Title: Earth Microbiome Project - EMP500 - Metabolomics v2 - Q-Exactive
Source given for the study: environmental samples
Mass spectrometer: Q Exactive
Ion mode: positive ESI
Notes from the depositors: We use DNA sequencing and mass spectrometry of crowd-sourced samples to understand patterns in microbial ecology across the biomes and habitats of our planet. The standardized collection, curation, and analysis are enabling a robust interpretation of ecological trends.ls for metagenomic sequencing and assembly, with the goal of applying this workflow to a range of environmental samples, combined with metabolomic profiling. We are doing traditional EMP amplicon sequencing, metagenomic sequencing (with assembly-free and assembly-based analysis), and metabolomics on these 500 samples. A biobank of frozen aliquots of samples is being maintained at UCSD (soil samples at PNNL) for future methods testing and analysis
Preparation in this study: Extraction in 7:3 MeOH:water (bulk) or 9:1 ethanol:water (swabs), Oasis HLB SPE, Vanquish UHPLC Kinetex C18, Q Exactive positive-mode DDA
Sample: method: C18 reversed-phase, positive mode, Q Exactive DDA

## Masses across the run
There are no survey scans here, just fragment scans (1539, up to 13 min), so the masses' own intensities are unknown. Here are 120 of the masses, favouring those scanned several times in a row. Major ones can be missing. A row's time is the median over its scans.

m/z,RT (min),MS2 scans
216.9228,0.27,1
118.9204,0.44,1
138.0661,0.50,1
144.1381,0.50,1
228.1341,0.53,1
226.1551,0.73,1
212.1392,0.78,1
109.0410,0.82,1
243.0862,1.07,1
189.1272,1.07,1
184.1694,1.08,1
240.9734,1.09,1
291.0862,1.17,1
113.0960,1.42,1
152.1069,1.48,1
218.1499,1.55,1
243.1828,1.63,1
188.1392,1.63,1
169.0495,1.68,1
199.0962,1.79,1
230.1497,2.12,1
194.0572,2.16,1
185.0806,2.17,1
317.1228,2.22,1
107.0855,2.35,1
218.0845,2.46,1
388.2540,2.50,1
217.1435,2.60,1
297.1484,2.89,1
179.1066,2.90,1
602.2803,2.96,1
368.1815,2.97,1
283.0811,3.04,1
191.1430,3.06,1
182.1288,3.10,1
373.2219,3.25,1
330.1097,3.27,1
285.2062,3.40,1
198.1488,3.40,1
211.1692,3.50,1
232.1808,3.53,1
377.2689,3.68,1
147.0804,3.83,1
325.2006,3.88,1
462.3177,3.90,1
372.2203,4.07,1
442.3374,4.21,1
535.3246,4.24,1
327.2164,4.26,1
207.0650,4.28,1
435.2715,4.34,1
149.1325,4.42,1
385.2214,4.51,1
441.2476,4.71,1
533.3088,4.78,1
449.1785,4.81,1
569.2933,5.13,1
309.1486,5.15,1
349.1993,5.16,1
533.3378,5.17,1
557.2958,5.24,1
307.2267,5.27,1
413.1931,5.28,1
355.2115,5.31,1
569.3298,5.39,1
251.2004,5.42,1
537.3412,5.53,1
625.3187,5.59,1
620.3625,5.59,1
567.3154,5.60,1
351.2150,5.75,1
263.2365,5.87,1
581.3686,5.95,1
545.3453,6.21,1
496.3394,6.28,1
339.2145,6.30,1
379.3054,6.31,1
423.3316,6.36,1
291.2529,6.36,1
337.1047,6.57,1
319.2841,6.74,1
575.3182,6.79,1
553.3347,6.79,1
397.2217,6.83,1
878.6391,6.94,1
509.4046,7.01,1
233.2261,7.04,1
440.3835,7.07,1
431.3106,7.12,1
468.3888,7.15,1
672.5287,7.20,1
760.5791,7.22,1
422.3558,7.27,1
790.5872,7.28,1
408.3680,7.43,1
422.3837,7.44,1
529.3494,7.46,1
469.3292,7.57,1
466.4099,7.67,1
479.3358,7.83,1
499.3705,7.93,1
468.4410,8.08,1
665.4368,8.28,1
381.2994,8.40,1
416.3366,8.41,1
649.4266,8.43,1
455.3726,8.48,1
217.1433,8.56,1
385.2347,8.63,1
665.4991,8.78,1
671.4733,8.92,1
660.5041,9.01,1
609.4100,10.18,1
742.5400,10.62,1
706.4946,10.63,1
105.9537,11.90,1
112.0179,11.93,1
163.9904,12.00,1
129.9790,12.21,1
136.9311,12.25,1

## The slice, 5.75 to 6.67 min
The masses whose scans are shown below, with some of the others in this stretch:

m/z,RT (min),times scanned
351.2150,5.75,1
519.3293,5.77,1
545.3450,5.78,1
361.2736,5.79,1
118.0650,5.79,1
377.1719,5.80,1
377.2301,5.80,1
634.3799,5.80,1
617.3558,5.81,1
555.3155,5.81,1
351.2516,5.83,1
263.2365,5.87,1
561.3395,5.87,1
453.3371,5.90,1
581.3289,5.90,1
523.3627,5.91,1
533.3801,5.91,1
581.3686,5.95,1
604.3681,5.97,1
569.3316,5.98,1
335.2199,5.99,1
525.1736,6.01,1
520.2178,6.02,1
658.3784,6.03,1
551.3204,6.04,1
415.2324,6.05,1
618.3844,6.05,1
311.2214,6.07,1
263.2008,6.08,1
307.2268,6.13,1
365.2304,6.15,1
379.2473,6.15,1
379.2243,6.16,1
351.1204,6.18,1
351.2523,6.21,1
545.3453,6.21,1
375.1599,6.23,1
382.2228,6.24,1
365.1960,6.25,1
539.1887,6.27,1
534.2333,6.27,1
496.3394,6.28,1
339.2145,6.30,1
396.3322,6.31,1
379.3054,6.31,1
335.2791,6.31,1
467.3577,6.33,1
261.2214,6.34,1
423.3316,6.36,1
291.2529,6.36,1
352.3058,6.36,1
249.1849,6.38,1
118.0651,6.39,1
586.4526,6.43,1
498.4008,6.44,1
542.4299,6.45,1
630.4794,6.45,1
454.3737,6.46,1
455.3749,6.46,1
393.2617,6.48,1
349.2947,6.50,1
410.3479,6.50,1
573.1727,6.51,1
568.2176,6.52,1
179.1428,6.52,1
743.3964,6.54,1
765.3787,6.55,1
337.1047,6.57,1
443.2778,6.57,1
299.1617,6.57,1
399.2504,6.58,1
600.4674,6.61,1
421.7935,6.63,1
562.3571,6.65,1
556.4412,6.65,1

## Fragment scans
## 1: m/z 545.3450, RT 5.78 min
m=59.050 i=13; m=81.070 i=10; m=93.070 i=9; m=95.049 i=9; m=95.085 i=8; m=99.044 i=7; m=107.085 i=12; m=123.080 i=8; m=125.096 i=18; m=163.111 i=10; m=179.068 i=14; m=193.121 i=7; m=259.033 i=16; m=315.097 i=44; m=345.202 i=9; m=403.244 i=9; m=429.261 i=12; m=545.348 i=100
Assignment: Best ion formula, uncertain: C30H50NaO7+. This ion alone may not settle the call.
Fragment ions: 59.050 C3H7O+ | 81.070 C6H9+ | 93.070 C7H9+ | 95.049 C6H7O+ | 95.085 C7H11+ | 99.044 C5H7O2+ | 107.085 C8H11+ | 123.080 C8H11O+ | 125.096 C8H13O+ | 163.111 C11H15O+ | 179.068 C8H12NaO3+ | 193.121 C10H18NaO2+ | 429.261 C24H38NaO5+ (loss of C6H12O2) | 545.348 C30H50NaO7+ precursor

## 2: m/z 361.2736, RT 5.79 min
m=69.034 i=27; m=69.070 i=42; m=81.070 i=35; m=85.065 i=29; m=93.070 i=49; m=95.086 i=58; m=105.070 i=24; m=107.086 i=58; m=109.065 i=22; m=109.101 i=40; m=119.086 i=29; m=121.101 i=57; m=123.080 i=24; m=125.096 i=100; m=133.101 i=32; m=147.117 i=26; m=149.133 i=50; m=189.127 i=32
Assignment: The ion is C23H37O3+.
Fragment ions: 69.034 C4H5O+ | 69.070 C5H9+ | 81.070 C6H9+ | 85.065 C5H9O+ | 93.070 C7H9+ | 95.086 C7H11+ | 105.070 C8H9+ | 107.086 C8H11+ | 109.065 C7H9O+ | 109.101 C8H13+ | 119.086 C9H11+ | 121.101 C9H13+ | 123.080 C8H11O+ | 125.096 C8H13O+ | 133.101 C10H13+ | 147.117 C11H15+ | 149.133 C11H17+ | 189.127 C13H17O+ (loss of C10H20O2)

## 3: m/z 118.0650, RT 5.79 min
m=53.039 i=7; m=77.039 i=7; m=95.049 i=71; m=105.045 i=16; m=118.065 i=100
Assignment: Best ion formula, uncertain: C8H8N+.

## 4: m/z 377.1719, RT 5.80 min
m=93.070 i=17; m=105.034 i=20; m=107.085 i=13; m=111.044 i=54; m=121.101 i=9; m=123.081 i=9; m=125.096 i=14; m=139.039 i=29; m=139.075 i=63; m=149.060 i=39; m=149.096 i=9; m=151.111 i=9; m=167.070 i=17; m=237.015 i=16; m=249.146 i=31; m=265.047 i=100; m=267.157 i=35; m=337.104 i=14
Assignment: By mass alone: 167.070 C9H11O3+, 149.096 C10H13O+, 139.039 C7H7O3+, 125.096 C8H13O+, 123.081 C8H11O+, 121.101 C9H13+, 111.044 C6H7O2+, 107.085 C8H11+, 93.070 C7H9+. Ranked ion formulas (unconfirmed): C22H26NaO4+, score 0.09. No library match.

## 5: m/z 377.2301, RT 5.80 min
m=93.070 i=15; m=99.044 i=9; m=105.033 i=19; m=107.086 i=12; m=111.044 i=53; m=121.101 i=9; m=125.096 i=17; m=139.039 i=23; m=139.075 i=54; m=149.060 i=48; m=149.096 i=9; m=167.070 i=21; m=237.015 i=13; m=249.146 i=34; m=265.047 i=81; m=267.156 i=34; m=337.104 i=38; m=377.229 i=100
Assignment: Best ion formula, uncertain: C20H34NaO5+. This ion alone may not settle the call.
Fragment ions: 93.070 C7H9+ | 99.044 C5H7O2+ | 105.033 C7H5O+ | 107.086 C8H11+ | 111.044 C6H7O2+ | 121.101 C9H13+ | 125.096 C8H13O+ | 139.039 C7H7O3+ | 139.075 C8H11O2+ | 149.060 C9H9O2+ | 149.096 C10H13O+ | 167.070 C9H11O3+ | 249.146 C13H22NaO3+ (loss of C7H12O2) | 267.156 C13H24NaO4+ (loss of C7H10O) | 377.229 C20H34NaO5+ precursor

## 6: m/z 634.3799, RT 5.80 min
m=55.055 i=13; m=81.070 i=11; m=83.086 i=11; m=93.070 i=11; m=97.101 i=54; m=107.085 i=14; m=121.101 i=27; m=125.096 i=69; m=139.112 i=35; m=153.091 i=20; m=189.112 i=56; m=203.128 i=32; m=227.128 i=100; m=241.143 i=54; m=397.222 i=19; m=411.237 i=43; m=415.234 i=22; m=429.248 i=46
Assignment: Best ion formula, uncertain: C31H56NO12+.
Fragment ions: 55.055 C4H7+ | 81.070 C6H9+ | 83.086 C6H11+ | 93.070 C7H9+ | 97.101 C7H13+ | 107.085 C8H11+ | 121.101 C9H13+ | 125.096 C8H13O+ | 139.112 C9H15O+ | 153.091 C9H13O2+ | 189.112 C9H17O4+ | 203.128 C10H19O4+ | 227.128 C12H19O4+ | 241.143 C13H21O4+ | 397.222 C21H33O7+ | 411.237 C22H35O7+ | 415.234 C21H35O8+ | 429.248 C22H37O8+

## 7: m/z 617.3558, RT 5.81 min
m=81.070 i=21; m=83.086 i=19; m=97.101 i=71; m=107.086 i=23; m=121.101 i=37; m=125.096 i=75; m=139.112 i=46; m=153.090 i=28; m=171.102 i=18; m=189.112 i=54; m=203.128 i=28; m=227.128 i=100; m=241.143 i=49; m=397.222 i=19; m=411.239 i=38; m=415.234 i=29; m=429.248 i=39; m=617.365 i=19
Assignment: Best ion formula, uncertain: C35H50N2NaO6+. This ion alone may not settle the call.
Fragment ions: 81.070 C6H9+ | 83.086 C6H11+ | 97.101 C7H13+ | 107.086 C8H11+ | 121.101 C9H13+ | 125.096 C8H13O+ | 139.112 C9H15O+ | 153.090 C9H13O2+ | 171.102 C9H15O3+ | 189.112 C9H17O4+ | 203.128 C10H19O4+ | 227.128 C12H19O4+ | 241.143 C13H21O4+ | 397.222 C22H32NNaO4+• | 411.239 C23H34NNaO4+• | 415.234 C25H32N2NaO2+ | 429.248 C23H36NNaO5+•

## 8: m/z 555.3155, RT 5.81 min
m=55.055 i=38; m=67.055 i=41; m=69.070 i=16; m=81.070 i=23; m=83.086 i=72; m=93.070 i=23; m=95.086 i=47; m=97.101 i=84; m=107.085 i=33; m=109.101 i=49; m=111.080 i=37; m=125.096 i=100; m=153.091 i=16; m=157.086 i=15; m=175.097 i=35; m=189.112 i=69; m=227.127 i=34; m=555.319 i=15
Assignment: Ranked ion formulas (unconfirmed): C29H47O10+, score 0.74. If C29H47O10+: fragments: 227.127 C12H19O4+, 189.112 C9H17O4+, 175.097 C8H15O4+, 157.086 C8H13O3+, 153.091 C9H13O2+, 125.096 C8H13O+, 111.080 C7H11O+, 109.101 C8H13+, 107.085 C8H11+, 97.101 C7H13+, 95.086 C7H11+, 93.070 C7H9+, 83.086 C6H11+, 81.070 C6H9+, 69.070 C5H9+, 67.055 C5H7+, 55.055 C4H7+. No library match.

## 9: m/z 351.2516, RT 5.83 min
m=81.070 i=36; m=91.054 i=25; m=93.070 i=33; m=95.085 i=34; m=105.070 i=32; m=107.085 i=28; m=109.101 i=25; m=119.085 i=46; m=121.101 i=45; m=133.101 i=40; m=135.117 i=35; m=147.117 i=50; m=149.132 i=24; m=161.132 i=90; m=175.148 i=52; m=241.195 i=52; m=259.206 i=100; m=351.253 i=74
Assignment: Probably MG 18:4, C21H34O4, as [M+H]+.
Fragment ions: 81.070 C6H9+ | 91.054 C7H7+ | 93.070 C7H9+ | 95.085 C7H11+ | 105.070 C8H9+ | 107.085 C8H11+ | 109.101 C8H13+ | 119.085 C9H11+ | 121.101 C9H13+ | 133.101 C10H13+ | 135.117 C10H15+ | 147.117 C11H15+ | 149.132 C11H17+ | 161.132 C12H17+ (loss of C9H18O4) | 175.148 C13H19+ (loss of C8H16O4) | 241.195 C18H25+ | 259.206 C18H27O+ (loss of C3H8O3) | 351.253 C21H35O4+ precursor

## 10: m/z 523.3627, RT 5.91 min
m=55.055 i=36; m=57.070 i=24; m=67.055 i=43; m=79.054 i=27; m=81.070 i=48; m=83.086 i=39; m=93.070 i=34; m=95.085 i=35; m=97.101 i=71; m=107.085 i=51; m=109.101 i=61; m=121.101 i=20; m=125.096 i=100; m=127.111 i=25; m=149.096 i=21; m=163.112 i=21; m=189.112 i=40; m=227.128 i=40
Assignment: Best ion formula, uncertain: C30H51O7+.
Fragment ions: 55.055 C4H7+ | 57.070 C4H9+ | 67.055 C5H7+ | 79.054 C6H7+ | 81.070 C6H9+ | 83.086 C6H11+ | 93.070 C7H9+ | 95.085 C7H11+ | 97.101 C7H13+ | 107.085 C8H11+ | 109.101 C8H13+ | 121.101 C9H13+ | 125.096 C8H13O+ | 127.111 C8H15O+ | 149.096 C10H13O+ | 163.112 C11H15O+ | 189.112 C9H17O4+ | 227.128 C12H19O4+

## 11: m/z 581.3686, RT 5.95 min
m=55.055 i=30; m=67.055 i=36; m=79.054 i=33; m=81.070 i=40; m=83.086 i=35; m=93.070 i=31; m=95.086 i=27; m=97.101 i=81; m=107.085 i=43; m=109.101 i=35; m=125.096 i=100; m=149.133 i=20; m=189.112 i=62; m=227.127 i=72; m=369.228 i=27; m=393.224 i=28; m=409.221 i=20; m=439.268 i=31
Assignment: The ion is C32H53O9+.
Fragment ions: 55.055 C4H7+ | 67.055 C5H7+ | 79.054 C6H7+ | 81.070 C6H9+ | 83.086 C6H11+ | 93.070 C7H9+ | 95.086 C7H11+ | 97.101 C7H13+ | 107.085 C8H11+ | 109.101 C8H13+ | 125.096 C8H13O+ | 149.133 C11H17+ | 189.112 C9H17O4+ | 227.127 C12H19O4+ | 369.228 C20H33O6+ | 409.221 C22H33O7+ (loss of C10H20O2) | 439.268 C24H39O7+ (loss of C8H14O2)

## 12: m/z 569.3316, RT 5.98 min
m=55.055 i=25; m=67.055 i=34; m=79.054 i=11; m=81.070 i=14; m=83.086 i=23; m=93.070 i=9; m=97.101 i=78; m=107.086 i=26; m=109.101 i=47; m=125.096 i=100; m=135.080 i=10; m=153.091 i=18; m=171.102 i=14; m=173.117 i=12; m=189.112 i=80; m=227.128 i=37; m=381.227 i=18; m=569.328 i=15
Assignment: Level 4: C30H49O10+.
Fragment ions: 55.055 C4H7+ | 67.055 C5H7+ | 79.054 C6H7+ | 81.070 C6H9+ | 83.086 C6H11+ | 93.070 C7H9+ | 97.101 C7H13+ | 107.086 C8H11+ | 109.101 C8H13+ | 125.096 C8H13O+ | 135.080 C9H11O+ | 153.091 C9H13O2+ | 171.102 C9H15O3+ | 173.117 C9H17O3+ | 189.112 C9H17O4+ | 227.128 C12H19O4+ | 381.227 C21H33O6+ (loss of C9H16O4) | 569.328 C30H49O10+ precursor

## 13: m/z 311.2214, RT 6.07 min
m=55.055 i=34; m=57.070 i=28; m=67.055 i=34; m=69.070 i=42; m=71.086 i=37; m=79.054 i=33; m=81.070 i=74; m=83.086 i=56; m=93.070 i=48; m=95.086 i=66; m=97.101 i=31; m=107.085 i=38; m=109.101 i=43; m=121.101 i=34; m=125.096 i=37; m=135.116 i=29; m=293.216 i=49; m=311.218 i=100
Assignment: C18H32O5, [M+H-H2O]+: FA 18:2;O3 or an isomer (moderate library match). (fatty acid).
Fragment ions: 55.055 C4H7+ | 67.055 C5H7+ | 69.070 C5H9+ | 79.054 C6H7+ | 81.070 C6H9+ | 83.086 C6H11+ | 93.070 C7H9+ | 95.086 C7H11+ | 97.101 C7H13+ | 107.085 C8H11+ | 109.101 C8H13+ | 121.101 C9H13+ (loss of C9H18O4) | 125.096 C8H13O+ (loss of C10H18O3) | 135.116 C10H15+ (loss of C8H16O4) | 311.218 C18H31O4+ precursor

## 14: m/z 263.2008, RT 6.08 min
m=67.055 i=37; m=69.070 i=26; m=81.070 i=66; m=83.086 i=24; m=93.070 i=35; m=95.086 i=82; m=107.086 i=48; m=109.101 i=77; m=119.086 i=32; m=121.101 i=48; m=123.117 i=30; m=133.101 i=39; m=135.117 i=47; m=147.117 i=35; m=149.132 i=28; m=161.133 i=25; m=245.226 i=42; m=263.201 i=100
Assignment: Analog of b-Caryophyllene oxide (C=C1CCC2OC2(C)CCC2C1CC2(C)C); mass difference +42.0106, +C2H2O. (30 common, 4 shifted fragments) Formula C17H26O2, [M+H]+. Likely change: an acetyl group added. Treat the relationship as a lead only.
Fragment ions: 67.055 C5H7+ (loss of C12H20O2) | 69.070 C5H9+ (loss of C12H18O2) | 81.070 C6H9+ (loss of C11H18O2) | 83.086 C6H11+ (loss of C11H16O2) | 93.070 C7H9+ (loss of C10H18O2) | 95.086 C7H11+ (loss of C10H16O2) | 107.086 C8H11+ (loss of C9H16O2) | 109.101 C8H13+ (loss of C9H14O2) | 119.086 C9H11+ (loss of C8H16O2) | 121.101 C9H13+ (loss of C8H14O2) | 123.117 C9H15+ (loss of C8H12O2) | 133.101 C10H13+ (loss of C7H14O2) | 135.117 C10H15+ (loss of C7H12O2) | 147.117 C11H15+ (loss of C6H12O2) | 149.132 C11H17+ (loss of C6H10O2) | 161.133 C12H17+ (loss of C5H10O2) | 263.201 C17H27O2+ precursor

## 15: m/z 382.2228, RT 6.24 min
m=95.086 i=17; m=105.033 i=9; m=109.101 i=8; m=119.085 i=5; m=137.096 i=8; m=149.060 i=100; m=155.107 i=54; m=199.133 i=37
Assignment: Likely formula C20H28O6 ([M+NH4]+, ion C20H32NO6+). Class: Benzene and substituted derivatives.
Fragment ions: 95.086 C7H11+ | 105.033 C7H5O+ | 109.101 C8H13+ | 119.085 C9H11+ | 137.096 C9H13O+ | 149.060 C9H9O2+ | 155.107 C9H15O2+ | 199.133 C11H19O3+ (loss of C9H13NO3)

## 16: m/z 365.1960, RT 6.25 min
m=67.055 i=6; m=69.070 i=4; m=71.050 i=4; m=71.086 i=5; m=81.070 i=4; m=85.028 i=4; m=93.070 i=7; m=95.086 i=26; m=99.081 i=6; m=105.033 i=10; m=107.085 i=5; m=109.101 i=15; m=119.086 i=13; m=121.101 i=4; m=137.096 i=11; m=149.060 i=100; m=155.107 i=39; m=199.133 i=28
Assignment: Elutes with scan 15, and the two masses fit one molecule, C20H28O6, as [M+NH4]+ there and [M+H]+ here. That would make the ion C20H29O6+.
Fragment ions: 67.055 C5H7+ | 69.070 C5H9+ | 71.086 C5H11+ | 81.070 C6H9+ | 85.028 C4H5O2+ | 93.070 C7H9+ | 95.086 C7H11+ | 99.081 C6H11O+ | 105.033 C7H5O+ | 107.085 C8H11+ | 109.101 C8H13+ | 119.086 C9H11+ | 121.101 C9H13+ | 137.096 C9H13O+ | 149.060 C9H9O2+ | 155.107 C9H15O2+ | 199.133 C11H19O3+ (loss of C9H10O3)

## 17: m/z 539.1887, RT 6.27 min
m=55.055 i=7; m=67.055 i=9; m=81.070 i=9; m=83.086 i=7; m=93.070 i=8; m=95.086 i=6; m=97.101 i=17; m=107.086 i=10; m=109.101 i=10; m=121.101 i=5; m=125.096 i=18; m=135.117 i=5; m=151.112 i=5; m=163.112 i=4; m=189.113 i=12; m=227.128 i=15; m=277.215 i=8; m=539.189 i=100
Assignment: Likely formula C27H32O10 ([M+Na]+, ion C27H32NaO10+). Class: Benzene and substituted derivatives. This ion alone may not settle the call.
Fragment ions: 55.055 C4H7+ | 67.055 C5H7+ | 81.070 C6H9+ | 83.086 C6H11+ | 93.070 C7H9+ | 95.086 C7H11+ | 97.101 C7H13+ | 107.086 C8H11+ | 109.101 C8H13+ | 121.101 C9H13+ | 125.096 C8H13O+ | 135.117 C10H15+ | 151.112 C10H15O+ | 163.112 C11H15O+ | 189.113 C9H17O4+ | 227.128 C12H19O4+ | 539.189 C27H32NaO10+ precursor

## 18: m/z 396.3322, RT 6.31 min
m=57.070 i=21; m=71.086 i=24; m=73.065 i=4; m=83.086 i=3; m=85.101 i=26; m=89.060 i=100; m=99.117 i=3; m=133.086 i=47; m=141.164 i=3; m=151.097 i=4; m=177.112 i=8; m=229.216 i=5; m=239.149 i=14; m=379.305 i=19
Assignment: [M+NH4]+ of C20H42O6; a weak lead is 2-[2-[2-[2-(2-decoxyethoxy)ethoxy]ethoxy]ethoxy]ethanol, CCCCCCCCCCOCCOCCOCCOCCOCCO or something close to it. Class: Organooxygen compounds.
Fragment ions: 57.070 C4H9+ | 71.086 C5H11+ | 73.065 C4H9O+ | 85.101 C6H13+ | 89.060 C4H9O2+ | 133.086 C6H13O3+ | 177.112 C8H17O4+ | 239.149 C10H23O6+ (loss of C10H23N) | 379.305 C20H43O6+ (loss of NH3)

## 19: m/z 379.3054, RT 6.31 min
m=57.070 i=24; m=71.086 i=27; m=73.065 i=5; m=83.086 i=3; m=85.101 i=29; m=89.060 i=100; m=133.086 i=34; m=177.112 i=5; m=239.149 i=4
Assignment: Comes out with scan 18, and the two masses fit one molecule, C20H42O6, as [M+NH4]+ there and [M+H]+ here. The ion is then C20H43O6+.
Fragment ions: 57.070 C4H9+ | 71.086 C5H11+ | 73.065 C4H9O+ | 85.101 C6H13+ | 89.060 C4H9O2+ | 133.086 C6H13O3+ | 177.112 C8H17O4+ | 239.149 C10H23O6+ (loss of C10H20)

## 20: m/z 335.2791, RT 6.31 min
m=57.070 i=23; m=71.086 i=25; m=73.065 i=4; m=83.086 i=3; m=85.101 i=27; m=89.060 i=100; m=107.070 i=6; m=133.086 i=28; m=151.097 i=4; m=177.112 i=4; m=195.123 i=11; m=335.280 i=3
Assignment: The ion is C18H39O5+.
Fragment ions: 57.070 C4H9+ | 71.086 C5H11+ | 85.101 C6H13+ | 107.070 C4H11O3+ | 195.123 C8H19O5+ (loss of C10H20) | 335.280 C18H39O5+ precursor

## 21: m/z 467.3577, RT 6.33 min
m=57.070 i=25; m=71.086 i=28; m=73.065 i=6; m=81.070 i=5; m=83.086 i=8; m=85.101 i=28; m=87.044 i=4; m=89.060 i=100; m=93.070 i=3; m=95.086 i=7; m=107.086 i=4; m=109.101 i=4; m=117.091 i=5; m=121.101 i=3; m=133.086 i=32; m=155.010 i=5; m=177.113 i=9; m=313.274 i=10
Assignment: [M+H]+ of C24H50O8; a weak lead is CCCCCCCCCCOCCOCCOCCOCCOCCOCCOCCO or something close to it. Class: Organooxygen compounds.
Fragment ions: 57.070 C4H9+ | 71.086 C5H11+ | 73.065 C4H9O+ | 81.070 C6H9+ | 83.086 C6H11+ | 85.101 C6H13+ | 87.044 C4H7O2+ | 89.060 C4H9O2+ | 95.086 C7H11+ | 107.086 C8H11+ | 109.101 C8H13+ | 117.091 C6H13O2+ | 133.086 C6H13O3+ | 177.113 C8H17O4+

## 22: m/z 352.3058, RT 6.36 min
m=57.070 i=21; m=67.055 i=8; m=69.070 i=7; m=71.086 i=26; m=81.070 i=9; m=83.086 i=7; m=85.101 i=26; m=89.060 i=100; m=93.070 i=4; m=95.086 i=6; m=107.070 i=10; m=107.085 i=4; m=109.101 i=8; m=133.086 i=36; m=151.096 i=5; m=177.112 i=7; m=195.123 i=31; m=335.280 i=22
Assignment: Likely formula C18H38O5 ([M+NH4]+, ion C18H42NO5+). Class: Organooxygen compounds.
Fragment ions: 57.070 C4H9+ | 67.055 C5H7+ | 69.070 C5H9+ | 71.086 C5H11+ | 81.070 C6H9+ | 83.086 C6H11+ | 85.101 C6H13+ | 93.070 C7H9+ | 95.086 C7H11+ | 107.070 C4H11O3+ | 107.085 C8H11+ | 109.101 C8H13+ | 151.096 C6H15O4+ | 195.123 C8H19O5+ (loss of C10H23N) | 335.280 C18H39O5+ (loss of NH3)
Possible structures for C18H38O5 [M+NH4]+ (probability): 2-[2-[2-(2-decoxyethoxy)ethoxy]ethoxy]ethanol, CCCCCCCCCCOCCOCCOCCOCCO, p=44% | 2-[2-[2-[2-(8-methylnonoxy)ethoxy]ethoxy]ethoxy]ethanol, CC(C)CCCCCCCOCCOCCOCCOCCO, p=4% | not listed, p=52%

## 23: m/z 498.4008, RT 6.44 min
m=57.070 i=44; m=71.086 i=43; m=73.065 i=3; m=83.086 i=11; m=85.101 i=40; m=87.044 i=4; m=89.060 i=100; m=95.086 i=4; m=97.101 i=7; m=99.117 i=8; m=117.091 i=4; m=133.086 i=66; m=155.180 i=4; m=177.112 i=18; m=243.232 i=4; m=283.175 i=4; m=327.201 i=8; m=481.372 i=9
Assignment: Likely formula C25H52O8 ([M+NH4]+, ion C25H56NO8+). Class: Organooxygen compounds.
Fragment ions: 57.070 C4H9+ | 71.086 C5H11+ | 83.086 C6H11+ | 85.101 C6H13+ | 87.044 C4H7O2+ | 89.060 C4H9O2+ | 97.101 C7H13+ | 99.117 C7H15+ | 117.091 C6H13O2+ | 133.086 C6H13O3+ | 155.180 C11H23+ | 177.112 C8H17O4+ | 327.201 C14H31O8+ (loss of C11H25N) | 481.372 C25H53O8+ (loss of NH3)
Possible structures for C25H52O8 [M+NH4]+ (probability): CCCCCCCCCCCOCCOCCOCCOCCOCCOCCOCCO, p=47% | not listed, p=53%

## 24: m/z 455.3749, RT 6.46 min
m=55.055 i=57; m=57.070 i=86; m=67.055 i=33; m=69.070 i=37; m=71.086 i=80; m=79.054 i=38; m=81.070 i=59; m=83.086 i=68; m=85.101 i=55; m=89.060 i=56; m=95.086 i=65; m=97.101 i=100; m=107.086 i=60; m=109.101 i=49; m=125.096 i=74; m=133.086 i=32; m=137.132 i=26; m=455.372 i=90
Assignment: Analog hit: MG 24:1 | [M+H]+ | delta +13.9793 | +O -H2. 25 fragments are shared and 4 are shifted. Likely C27H50O5, observed as [M+H]+. The scaffold is a hypothesis.
Fragment ions: 55.055 C4H7+ | 57.070 C4H9+ | 67.055 C5H7+ | 69.070 C5H9+ | 71.086 C5H11+ | 79.054 C6H7+ | 81.070 C6H9+ | 83.086 C6H11+ | 85.101 C6H13+ | 95.086 C7H11+ | 97.101 C7H13+ | 107.086 C8H11+ | 109.101 C8H13+ | 125.096 C8H13O+ | 137.132 C10H17+ | 455.372 C27H51O5+ precursor

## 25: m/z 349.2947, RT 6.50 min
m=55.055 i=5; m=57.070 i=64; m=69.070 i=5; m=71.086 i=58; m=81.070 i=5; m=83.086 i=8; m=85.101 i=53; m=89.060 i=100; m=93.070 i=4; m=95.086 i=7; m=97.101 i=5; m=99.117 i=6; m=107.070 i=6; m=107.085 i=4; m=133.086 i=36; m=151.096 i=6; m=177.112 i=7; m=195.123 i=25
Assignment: Likely formula C19H40O5 ([M+H]+, ion C19H41O5+). Class: Organooxygen compounds.
Fragment ions: 55.055 C4H7+ | 57.070 C4H9+ | 69.070 C5H9+ | 71.086 C5H11+ | 81.070 C6H9+ | 83.086 C6H11+ | 85.101 C6H13+ | 93.070 C7H9+ | 95.086 C7H11+ | 97.101 C7H13+ | 99.117 C7H15+ | 107.070 C4H11O3+ | 107.085 C8H11+ | 151.096 C6H15O4+ (loss of C13H26O) | 195.123 C8H19O5+ (loss of C11H22)
Possible structures for C19H40O5 [M+H]+ (probability): 2-[2-[2-(2-undecoxyethoxy)ethoxy]ethoxy]ethanol, CCCCCCCCCCCOCCOCCOCCOCCO, p=43% | not listed, p=57%

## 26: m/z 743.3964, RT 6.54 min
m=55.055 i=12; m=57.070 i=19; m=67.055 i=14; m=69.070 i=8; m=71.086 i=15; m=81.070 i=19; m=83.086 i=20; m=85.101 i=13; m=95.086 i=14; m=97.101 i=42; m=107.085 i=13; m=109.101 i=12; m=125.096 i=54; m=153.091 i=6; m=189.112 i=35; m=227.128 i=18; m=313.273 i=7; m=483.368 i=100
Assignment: A weak lead: PI 25:1;O2, C34H63O15P, [M+H]+.
Fragment ions: 55.055 C4H7+ | 57.070 C4H9+ | 67.055 C5H7+ | 69.070 C5H9+ | 71.086 C5H11+ | 81.070 C6H9+ | 83.086 C6H11+ | 85.101 C6H13+ | 95.086 C7H11+ | 97.101 C7H13+ | 107.085 C8H11+ | 109.101 C8H13+ | 125.096 C8H13O+ | 153.091 C9H13O2+ | 189.112 C9H17O4+ | 227.128 C12H19O4+ | 313.273 C19H37O3+ | 483.368 C28H51O6+

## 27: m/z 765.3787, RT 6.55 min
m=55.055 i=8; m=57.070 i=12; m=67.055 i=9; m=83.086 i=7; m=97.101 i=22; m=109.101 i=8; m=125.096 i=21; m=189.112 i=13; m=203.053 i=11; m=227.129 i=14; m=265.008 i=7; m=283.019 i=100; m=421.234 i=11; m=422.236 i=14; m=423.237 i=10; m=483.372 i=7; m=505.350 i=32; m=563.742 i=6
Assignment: Elutes with scan 26, and together they fit one molecule, C34H63O15P, as [M+H]+ there and [M+Na]+ here. A weak lead: PI 25:1;O2, C34H63O15P, [M+Na]+. This ion alone may not settle the call.
Fragment ions: 55.055 C4H7+ | 57.070 C4H9+ | 67.055 C5H7+ | 83.086 C6H11+ | 97.101 C7H13+ | 109.101 C8H13+ | 125.096 C8H13O+ | 189.112 C9H17O4+ | 203.053 C6H12NaO6+ | 227.129 C12H19O4+ | 265.008 C6H11NaO8P+ | 283.019 C6H13NaO9P+ | 505.350 C28H50NaO6+

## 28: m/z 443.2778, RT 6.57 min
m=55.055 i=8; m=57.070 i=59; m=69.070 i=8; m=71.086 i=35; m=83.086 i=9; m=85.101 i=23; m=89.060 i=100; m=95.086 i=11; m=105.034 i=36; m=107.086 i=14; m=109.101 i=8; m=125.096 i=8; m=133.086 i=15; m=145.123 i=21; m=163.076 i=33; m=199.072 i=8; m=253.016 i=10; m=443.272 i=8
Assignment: By mass alone: 145.123 C8H17O2+, 133.086 C6H13O3+, 125.096 C8H13O+, 109.101 C8H13+, 107.086 C8H11+, 95.086 C7H11+, 89.060 C4H9O2+, 85.101 C6H13+, 83.086 C6H11+, 71.086 C5H11+, 69.070 C5H9+, 55.055 C4H7+. Possible markers: 133.086 (polyethylene glycol unit), 89.060 (polyethylene glycol unit). No formula scored well. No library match.

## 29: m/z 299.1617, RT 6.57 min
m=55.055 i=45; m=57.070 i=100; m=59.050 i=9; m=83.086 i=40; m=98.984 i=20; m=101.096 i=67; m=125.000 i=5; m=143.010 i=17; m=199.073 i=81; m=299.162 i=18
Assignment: C12H27O6P, seen as [M+H]+. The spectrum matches Bis(2-butoxyethyl) hydrogen phosphate, CCCCOCCOP(=O)(O)OCCOCCCC (MSI level 2).
Fragment ions: 55.055 C4H7+ | 57.070 C4H9+ | 59.050 C3H7O+ | 83.086 C6H11+ | 98.984 H4O4P+ | 101.096 C6H13O+ (loss of C6H15O5P) | 143.010 C2H8O5P+ (loss of C10H20O) | 199.073 C6H16O5P+ (loss of C6H12O) | 299.162 C12H28O6P+ precursor

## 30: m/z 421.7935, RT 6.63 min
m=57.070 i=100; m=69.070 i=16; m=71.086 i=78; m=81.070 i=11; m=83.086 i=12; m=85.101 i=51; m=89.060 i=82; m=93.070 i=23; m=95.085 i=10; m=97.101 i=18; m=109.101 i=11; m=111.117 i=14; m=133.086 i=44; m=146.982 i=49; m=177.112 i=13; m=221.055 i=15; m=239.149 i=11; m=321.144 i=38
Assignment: By mass alone: 133.086 C6H13O3+, 111.117 C8H15+, 109.101 C8H13+, 97.101 C7H13+, 95.085 C7H11+, 93.070 C7H9+, 89.060 C4H9O2+, 85.101 C6H13+, 83.086 C6H11+, 81.070 C6H9+, 71.086 C5H11+, 69.070 C5H9+, 57.070 C4H9+. Possible markers: 133.086 (polyethylene glycol unit), 89.060 (polyethylene glycol unit). No formula scored well. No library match.

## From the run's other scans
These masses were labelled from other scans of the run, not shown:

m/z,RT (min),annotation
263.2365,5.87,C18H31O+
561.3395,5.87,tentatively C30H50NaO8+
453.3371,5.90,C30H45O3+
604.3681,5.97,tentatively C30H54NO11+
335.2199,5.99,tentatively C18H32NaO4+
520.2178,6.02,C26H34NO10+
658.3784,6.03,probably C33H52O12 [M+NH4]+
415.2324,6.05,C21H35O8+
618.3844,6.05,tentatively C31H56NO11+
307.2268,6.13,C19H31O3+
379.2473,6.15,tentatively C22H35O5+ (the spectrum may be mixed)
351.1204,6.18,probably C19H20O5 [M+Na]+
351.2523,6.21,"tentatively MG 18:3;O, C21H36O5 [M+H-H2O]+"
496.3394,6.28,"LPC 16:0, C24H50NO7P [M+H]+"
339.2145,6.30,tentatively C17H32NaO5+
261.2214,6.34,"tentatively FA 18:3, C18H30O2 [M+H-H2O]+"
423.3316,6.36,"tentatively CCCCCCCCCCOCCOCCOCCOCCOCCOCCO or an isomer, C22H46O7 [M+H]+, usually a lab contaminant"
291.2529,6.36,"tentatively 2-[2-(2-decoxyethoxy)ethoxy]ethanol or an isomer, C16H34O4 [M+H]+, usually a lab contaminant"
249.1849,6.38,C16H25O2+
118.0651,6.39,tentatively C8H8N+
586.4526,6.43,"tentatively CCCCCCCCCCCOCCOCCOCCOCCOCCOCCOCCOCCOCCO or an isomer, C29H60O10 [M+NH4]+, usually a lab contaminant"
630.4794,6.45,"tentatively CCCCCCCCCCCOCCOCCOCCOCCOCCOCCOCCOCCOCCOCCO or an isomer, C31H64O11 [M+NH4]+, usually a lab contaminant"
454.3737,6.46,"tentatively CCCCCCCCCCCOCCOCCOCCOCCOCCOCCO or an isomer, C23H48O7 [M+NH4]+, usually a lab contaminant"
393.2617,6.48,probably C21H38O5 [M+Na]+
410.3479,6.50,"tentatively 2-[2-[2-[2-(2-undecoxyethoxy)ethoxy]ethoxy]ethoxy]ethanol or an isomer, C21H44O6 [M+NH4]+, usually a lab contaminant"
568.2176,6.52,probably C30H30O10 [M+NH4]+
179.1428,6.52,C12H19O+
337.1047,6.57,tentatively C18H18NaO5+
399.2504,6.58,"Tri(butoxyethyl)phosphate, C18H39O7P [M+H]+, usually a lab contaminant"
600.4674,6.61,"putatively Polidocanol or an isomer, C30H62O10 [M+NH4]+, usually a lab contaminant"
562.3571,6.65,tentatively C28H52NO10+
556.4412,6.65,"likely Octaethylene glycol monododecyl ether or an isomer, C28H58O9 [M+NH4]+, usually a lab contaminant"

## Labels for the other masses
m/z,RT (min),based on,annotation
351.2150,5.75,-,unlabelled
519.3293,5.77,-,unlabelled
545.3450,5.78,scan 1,tentatively C30H50NaO7+
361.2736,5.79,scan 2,C23H37O3+
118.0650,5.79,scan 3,tentatively C8H8N+
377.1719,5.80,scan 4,unlabelled
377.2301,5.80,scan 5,tentatively C20H34NaO5+
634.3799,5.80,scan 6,tentatively C31H56NO12+
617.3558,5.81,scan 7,tentatively C35H50N2NaO6+
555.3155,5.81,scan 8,unlabelled
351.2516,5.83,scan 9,"likely MG 18:4, C21H34O4 [M+H]+"
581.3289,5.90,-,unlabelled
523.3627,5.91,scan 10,tentatively C30H51O7+
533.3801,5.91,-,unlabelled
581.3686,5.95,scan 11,C32H53O9+
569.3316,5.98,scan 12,C30H49O10+
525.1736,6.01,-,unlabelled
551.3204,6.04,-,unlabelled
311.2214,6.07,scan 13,"tentatively FA 18:2;O3 or an isomer, C18H32O5 [M+H-H2O]+"
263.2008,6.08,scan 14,probably C17H26O2 [M+H]+
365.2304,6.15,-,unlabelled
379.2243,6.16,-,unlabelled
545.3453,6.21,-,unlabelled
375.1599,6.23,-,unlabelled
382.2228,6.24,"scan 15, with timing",probably [M+NH4]+ of the molecule that gives 365.1960 (C20H28O6)
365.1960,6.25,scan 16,probably C20H28O6 [M+H]+
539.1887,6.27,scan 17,probably C27H32O10 [M+Na]+
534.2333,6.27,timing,probably [M+NH4]+ of the molecule that gives 539.1887 (C27H32O10)
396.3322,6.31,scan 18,"tentatively 2-[2-[2-[2-(2-decoxyethoxy)ethoxy]ethoxy]ethoxy]ethanol or an isomer, C20H42O6 [M+NH4]+, usually a lab contaminant"
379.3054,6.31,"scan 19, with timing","probably [M+H]+ of the molecule that gives 396.3322 (C20H42O6), usually a lab contaminant"
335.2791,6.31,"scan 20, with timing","probably [M+H]+ of the molecule that gives 352.3058 (C18H38O5), in a PEG-type series, so probably a contaminant"
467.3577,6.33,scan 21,"tentatively CCCCCCCCCCOCCOCCOCCOCCOCCOCCOCCO or an isomer, C24H50O8 [M+H]+, usually a lab contaminant"
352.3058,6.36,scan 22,"probably C18H38O5 [M+NH4]+, in a PEG-type series, so probably a contaminant"
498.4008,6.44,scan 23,probably C25H52O8 [M+NH4]+
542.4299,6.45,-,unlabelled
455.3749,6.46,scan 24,probably C27H50O5 [M+H]+
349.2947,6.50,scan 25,probably C19H40O5 [M+H]+
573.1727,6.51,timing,probably [M+Na]+ of the molecule that gives 568.2176 (C30H30O10)
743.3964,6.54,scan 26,"tentatively PI 25:1;O2, C34H63O15P [M+H]+"
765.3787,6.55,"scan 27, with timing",probably [M+Na]+ of the molecule that gives 743.3964 (tentatively PI 25:1;O2)
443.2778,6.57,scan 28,unlabelled
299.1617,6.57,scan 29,"putatively Bis(2-butoxyethyl) hydrogen phosphate, C12H27O6P [M+H]+, usually a lab contaminant"
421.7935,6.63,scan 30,unlabelled

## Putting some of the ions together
- At 6.25 min, 2 masses probably come from one molecule, C20H28O6: 365.1960 [M+H]+ and 382.2228 [M+NH4]+.
- At 6.27 min, 2 masses probably come from one molecule, C27H32O10: 539.1887 [M+Na]+ and 534.2333 [M+NH4]+.
- At 6.31 min, 2 masses probably come from one molecule, tentatively 2-[2-[2-[2-(2-decoxyethoxy)ethoxy]ethoxy]ethoxy]ethanol or an isomer (C20H42O6), usually a lab contaminant: 396.3322 [M+NH4]+ and 379.3054 [M+H]+.
- At 6.36 min, 2 masses probably come from one molecule, C18H38O5, in a PEG-type series, so probably a contaminant: 352.3058 [M+NH4]+ and 335.2791 [M+H]+.
- At 6.52 min, 2 masses probably come from one molecule, C30H30O10: 568.2176 [M+NH4]+ and 573.1727 [M+Na]+.
- At 6.54 min, 2 masses probably come from one molecule, tentatively PI 25:1;O2 (C34H63O15P): 743.3964 [M+H]+ and 765.3787 [M+Na]+.